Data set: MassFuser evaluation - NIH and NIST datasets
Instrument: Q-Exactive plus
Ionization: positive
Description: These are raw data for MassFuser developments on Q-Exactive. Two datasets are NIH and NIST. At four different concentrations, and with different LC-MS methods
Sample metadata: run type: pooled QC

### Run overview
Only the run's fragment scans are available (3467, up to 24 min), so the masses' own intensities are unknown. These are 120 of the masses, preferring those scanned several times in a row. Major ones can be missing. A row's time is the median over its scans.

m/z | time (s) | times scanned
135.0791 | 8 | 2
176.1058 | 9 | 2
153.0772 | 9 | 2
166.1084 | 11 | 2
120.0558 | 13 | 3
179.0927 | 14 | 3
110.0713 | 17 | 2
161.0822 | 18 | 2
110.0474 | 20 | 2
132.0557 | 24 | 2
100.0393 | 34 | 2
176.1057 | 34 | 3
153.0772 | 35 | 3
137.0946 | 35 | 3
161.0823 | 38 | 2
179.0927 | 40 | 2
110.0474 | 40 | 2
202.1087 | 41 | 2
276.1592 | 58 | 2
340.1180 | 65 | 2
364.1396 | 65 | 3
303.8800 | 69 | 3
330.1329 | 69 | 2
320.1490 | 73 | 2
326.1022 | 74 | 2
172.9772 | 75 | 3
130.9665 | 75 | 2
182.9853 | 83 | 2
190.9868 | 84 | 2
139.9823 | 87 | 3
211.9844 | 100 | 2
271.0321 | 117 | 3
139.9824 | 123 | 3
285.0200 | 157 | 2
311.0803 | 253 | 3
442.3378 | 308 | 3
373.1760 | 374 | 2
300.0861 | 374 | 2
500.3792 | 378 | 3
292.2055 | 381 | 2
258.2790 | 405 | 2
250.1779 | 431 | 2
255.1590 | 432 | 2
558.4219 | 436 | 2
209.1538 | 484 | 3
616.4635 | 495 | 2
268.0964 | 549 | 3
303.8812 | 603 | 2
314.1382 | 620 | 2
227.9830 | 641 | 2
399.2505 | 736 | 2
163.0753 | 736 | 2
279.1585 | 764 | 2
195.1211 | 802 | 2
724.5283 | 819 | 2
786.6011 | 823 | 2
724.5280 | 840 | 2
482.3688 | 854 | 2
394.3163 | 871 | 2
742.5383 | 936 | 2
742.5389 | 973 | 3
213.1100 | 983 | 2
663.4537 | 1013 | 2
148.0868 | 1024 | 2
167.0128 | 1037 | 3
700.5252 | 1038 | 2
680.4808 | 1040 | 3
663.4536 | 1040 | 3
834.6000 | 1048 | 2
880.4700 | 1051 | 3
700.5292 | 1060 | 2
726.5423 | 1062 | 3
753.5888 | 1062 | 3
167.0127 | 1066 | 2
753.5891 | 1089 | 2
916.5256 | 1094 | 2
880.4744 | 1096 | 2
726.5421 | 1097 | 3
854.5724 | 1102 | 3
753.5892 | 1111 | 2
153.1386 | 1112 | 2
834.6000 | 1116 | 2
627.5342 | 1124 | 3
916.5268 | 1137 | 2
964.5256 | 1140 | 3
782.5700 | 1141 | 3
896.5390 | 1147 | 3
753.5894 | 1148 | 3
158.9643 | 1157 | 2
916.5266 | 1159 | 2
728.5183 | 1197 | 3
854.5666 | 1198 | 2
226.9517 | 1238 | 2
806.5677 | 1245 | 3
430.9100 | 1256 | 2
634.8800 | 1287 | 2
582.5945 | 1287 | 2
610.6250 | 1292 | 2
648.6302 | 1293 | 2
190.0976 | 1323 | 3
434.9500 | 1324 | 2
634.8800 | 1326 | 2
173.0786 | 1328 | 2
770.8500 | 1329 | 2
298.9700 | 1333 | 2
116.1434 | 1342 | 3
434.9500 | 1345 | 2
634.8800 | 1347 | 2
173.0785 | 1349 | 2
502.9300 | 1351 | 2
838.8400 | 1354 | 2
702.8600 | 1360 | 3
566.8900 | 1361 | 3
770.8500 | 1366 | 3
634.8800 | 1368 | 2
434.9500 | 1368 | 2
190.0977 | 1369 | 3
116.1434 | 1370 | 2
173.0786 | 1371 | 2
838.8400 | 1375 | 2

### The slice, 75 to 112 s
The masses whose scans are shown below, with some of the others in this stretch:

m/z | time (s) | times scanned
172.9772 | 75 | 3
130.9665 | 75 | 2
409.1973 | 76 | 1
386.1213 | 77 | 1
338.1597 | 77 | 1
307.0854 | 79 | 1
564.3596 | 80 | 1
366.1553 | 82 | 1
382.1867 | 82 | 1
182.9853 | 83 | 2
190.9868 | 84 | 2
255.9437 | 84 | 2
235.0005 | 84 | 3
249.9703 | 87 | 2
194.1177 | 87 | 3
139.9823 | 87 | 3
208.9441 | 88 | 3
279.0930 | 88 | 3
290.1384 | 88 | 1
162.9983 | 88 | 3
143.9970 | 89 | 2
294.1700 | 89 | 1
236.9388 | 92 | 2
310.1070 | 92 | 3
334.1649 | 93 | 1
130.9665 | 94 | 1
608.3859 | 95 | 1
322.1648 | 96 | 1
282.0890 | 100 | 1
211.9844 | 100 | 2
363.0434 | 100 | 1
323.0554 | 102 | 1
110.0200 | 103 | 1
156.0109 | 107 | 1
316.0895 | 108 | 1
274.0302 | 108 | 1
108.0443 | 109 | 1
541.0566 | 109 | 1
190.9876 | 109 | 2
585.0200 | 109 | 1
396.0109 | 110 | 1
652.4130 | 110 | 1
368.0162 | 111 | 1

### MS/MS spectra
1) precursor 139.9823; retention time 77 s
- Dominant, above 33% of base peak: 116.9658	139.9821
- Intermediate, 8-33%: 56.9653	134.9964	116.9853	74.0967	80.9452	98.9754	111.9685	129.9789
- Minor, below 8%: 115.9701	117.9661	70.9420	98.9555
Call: Likely inorganic or metal-containing ion.

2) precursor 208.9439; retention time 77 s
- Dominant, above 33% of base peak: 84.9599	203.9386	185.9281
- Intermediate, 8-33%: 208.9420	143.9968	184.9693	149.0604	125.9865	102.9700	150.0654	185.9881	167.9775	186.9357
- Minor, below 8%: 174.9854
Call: Likely inorganic or metal-containing ion.

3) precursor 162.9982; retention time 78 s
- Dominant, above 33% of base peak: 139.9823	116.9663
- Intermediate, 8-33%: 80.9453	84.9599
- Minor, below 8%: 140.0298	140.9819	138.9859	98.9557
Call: Likely inorganic or metal-containing ion.

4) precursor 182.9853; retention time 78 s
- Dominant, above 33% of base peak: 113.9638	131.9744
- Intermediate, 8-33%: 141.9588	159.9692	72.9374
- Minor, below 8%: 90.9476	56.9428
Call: Likely inorganic or metal-containing ion.

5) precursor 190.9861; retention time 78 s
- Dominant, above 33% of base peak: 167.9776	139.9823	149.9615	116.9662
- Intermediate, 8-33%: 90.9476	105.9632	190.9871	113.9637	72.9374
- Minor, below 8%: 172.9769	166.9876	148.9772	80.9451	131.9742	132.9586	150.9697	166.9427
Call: Likely inorganic or metal-containing ion.

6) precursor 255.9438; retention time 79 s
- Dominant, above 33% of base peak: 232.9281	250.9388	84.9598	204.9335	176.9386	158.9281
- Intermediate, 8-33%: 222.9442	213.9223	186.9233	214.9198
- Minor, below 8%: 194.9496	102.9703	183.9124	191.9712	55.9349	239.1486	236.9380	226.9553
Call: Likely inorganic or metal-containing ion.

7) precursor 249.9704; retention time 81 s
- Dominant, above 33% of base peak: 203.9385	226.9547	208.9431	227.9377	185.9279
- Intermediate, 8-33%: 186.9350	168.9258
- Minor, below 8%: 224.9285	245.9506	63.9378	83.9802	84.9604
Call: Likely inorganic or metal-containing ion.

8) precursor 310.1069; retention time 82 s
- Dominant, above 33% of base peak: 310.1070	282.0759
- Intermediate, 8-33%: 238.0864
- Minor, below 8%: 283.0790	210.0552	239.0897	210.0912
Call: Mass differences fit C2H4 to 282.0759. Ion formula probably C18H16NO4+.

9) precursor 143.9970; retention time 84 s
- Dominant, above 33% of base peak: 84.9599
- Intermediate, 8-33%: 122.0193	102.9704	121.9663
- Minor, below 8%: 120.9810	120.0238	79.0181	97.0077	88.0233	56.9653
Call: Likely inorganic or metal-containing ion.

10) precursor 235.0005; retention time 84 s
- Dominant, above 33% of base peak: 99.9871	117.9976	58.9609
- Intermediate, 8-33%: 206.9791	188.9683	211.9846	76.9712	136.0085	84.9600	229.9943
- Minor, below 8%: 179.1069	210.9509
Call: Likely inorganic or metal-containing ion.

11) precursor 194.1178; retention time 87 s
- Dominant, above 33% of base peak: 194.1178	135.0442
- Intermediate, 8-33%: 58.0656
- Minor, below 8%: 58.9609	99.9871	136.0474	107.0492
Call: Mass differences fit C3H9N to 135.0442. Fragments: 135.0442 C8H7O2+, 107.0492 C7H7O+, 58.0656 C3H8N+. [M]+ of C11H16NO2; best candidate, uncertain: (4-carboxyphenyl)methyl-trimethylazanium, C[N+](C)(C)Cc1ccc(C(=O)O)cc1.
Structure candidates for C11H16NO2 [M]+, most likely first:
- (4-carboxyphenyl)methyl-trimethylazanium, C[N+](C)(C)Cc1ccc(C(=O)O)cc1: 0.56
- (3-carboxyphenyl)methyl-trimethylazanium, C[N+](C)(C)Cc1cccc(C(=O)O)c1: 0.06
- not listed: 0.38

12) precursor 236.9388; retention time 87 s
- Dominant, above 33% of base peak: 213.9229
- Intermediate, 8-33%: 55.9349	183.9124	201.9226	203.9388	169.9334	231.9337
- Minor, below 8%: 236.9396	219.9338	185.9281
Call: Likely inorganic or metal-containing ion.

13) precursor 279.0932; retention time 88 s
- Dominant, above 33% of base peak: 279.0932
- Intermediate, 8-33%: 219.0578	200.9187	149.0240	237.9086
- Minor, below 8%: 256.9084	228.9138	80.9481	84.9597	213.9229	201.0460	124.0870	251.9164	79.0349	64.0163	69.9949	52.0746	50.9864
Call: Mass differences fit C6H6 to 201.0460. Ion formula probably C18H16OP+. A better scan would help confirm this.

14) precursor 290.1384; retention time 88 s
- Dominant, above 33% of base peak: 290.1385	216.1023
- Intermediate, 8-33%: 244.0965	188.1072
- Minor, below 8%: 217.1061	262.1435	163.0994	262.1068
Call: Peaks explained: 244.0965 C14H14NO3+, 216.1023 C13H14NO2+, 188.1072 C12H14NO+. Likely formula C16H19NO4 ([M+H]+, ion C16H20NO4+).

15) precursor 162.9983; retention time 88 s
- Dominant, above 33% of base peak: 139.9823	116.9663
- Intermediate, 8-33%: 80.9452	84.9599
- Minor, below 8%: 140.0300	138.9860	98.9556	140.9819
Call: Likely inorganic or metal-containing ion.

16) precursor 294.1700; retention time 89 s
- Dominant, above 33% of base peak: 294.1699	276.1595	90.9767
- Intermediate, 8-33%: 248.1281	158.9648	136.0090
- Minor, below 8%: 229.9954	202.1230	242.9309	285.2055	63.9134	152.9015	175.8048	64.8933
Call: Mass differences fit H2O to 276.1595, C2H6O to 248.1281. Fragment formulas: 276.1595 C16H22NO3+, 248.1281 C14H18NO3+, 202.1230 C13H16NO+. Ion formula probably C16H24NO4+.

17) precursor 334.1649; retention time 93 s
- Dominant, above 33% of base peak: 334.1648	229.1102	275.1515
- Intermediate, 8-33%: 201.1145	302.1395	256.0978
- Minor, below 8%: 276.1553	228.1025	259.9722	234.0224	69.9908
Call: Mass differences fit CH4O to 302.1395. Assigned ions: 302.1395 C17H20NO4+, 256.0978 C15H14NO3+, 228.1025 C14H14NO2+. Ion formula probably C18H24NO5+.

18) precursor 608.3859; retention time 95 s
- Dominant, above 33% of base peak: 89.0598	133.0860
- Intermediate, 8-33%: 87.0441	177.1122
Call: Fragment formulas: 133.0860 C6H13O3+, 89.0598 C4H9O2+, 87.0441 C4H7O2+. [M+NH4]+ of C26H54O14. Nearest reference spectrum HO-PEG13-OH, OCCOCCOCCOCCOCCOCCOCCOCCOCCOCCOCCOCCOCCO; the fit is partial, so an isomer is as likely.

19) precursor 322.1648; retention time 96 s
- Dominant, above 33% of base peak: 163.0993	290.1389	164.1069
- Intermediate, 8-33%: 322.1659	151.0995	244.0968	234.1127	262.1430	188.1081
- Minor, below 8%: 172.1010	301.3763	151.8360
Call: Fragment formulas: 290.1389 C16H20NO4+, 244.0968 C14H14NO3+, 234.1127 C13H16NO3+, 164.1069 C10H14NO+. Composition C17H24NO5+; not identified further.

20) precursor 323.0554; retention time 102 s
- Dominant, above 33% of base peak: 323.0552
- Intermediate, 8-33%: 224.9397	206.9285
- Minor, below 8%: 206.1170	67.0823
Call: Likely inorganic or metal-containing ion.

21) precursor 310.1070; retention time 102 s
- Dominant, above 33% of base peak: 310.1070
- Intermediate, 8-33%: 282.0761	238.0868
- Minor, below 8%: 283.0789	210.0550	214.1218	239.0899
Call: Fragments: 282.0761 C16H12NO4+, 238.0868 C15H12NO2+. Ion formula probably C18H16NO4+.

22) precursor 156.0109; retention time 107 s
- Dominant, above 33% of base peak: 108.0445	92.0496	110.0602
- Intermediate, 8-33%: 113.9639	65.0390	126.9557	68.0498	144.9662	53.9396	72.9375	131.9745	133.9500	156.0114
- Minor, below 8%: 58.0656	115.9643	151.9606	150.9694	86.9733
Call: Mass differences fit C3H6 to 113.9639. Peaks explained: 113.9639 C3NO2S+, 108.0445 C6H6NO+, 92.0496 C6H6N+. Likely formula C6H5NO2S ([M+H]+, ion C6H6NO2S+).

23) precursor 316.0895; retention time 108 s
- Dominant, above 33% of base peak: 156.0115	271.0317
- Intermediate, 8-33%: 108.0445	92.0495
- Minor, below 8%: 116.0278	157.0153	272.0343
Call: Mass differences fit C2H7N to 271.0317. No formula scored well. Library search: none.

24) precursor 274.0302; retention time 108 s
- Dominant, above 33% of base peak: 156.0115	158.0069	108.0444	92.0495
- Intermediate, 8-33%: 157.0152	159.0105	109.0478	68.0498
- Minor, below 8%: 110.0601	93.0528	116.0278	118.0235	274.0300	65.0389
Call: Ranked ion formulas (unconfirmed): C11H13ClNO3S+ 0.11. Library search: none.

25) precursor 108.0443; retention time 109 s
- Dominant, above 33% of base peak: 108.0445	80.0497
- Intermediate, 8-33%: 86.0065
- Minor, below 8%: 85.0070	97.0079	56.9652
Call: Mass differences fit CO to 80.0497. Likely formula C6H5NO ([M+H]+, ion C6H6NO+).

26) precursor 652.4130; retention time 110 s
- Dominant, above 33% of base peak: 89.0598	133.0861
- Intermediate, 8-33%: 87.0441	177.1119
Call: Assigned product ions: 133.0861 C6H13O3+, 89.0598 C4H9O2+. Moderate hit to HO-PEG14-OH, O(CCOCCOCCOCCO)CCOCCOCCOCCOCCOCCOCCOCCOCCOCCO; C28H58O15 as [M+NH4]+. The formula is firmer than the structure.

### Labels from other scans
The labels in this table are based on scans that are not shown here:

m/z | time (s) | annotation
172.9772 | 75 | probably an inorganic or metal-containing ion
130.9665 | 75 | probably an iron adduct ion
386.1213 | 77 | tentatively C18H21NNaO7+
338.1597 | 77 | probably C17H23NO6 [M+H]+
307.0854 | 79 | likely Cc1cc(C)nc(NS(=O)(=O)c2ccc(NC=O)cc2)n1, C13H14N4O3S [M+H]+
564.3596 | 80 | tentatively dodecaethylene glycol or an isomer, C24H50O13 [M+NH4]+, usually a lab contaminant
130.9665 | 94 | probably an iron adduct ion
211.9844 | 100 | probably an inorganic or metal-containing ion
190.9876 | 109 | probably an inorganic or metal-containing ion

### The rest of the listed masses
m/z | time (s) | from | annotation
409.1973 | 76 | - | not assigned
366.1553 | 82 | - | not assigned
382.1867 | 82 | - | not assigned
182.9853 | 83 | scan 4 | probably an inorganic or metal-containing ion
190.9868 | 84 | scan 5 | probably an inorganic or metal-containing ion
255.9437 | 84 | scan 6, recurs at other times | probably an inorganic or metal-containing ion (perhaps background, or a peak's tail)
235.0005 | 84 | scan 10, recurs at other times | probably an inorganic or metal-containing ion (perhaps background, or a peak's tail)
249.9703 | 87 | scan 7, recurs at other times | probably an inorganic or metal-containing ion (perhaps background, or a peak's tail)
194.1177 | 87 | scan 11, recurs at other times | tentatively (4-carboxyphenyl)methyl-trimethylazanium, C11H16NO2 [M]+, usually a lab contaminant (perhaps background, or a peak's tail)
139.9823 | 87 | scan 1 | probably an inorganic or metal-containing ion
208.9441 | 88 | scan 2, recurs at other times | probably an inorganic or metal-containing ion (perhaps background, or a peak's tail)
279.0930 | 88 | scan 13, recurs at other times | tentatively C18H16OP+ (perhaps background, or a peak's tail)
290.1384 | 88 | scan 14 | probably C16H19NO4 [M+H]+
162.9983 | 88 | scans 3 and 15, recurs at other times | probably an inorganic or metal-containing ion (perhaps background, or a peak's tail)
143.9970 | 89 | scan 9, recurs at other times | probably an inorganic or metal-containing ion (perhaps background, or a peak's tail)
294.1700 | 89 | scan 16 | tentatively C16H24NO4+
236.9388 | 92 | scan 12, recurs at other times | probably an inorganic or metal-containing ion (perhaps background, or a peak's tail)
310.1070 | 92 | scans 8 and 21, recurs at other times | tentatively C18H16NO4+ (perhaps background, or a peak's tail)
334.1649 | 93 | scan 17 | tentatively C18H24NO5+
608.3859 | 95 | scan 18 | tentatively HO-PEG13-OH or an isomer, C26H54O14 [M+NH4]+, usually a lab contaminant
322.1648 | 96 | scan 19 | C17H24NO5+
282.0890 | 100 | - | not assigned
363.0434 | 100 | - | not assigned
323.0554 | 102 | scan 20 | probably an inorganic or metal-containing ion
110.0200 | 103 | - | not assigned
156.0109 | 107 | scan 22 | probably C6H5NO2S [M+H]+
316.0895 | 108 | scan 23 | not assigned
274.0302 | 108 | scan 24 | not assigned
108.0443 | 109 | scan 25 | probably C6H5NO [M+H]+
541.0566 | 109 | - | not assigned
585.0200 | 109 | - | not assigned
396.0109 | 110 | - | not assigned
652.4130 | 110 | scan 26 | tentatively HO-PEG14-OH or an isomer, C28H58O15 [M+NH4]+, usually a lab contaminant
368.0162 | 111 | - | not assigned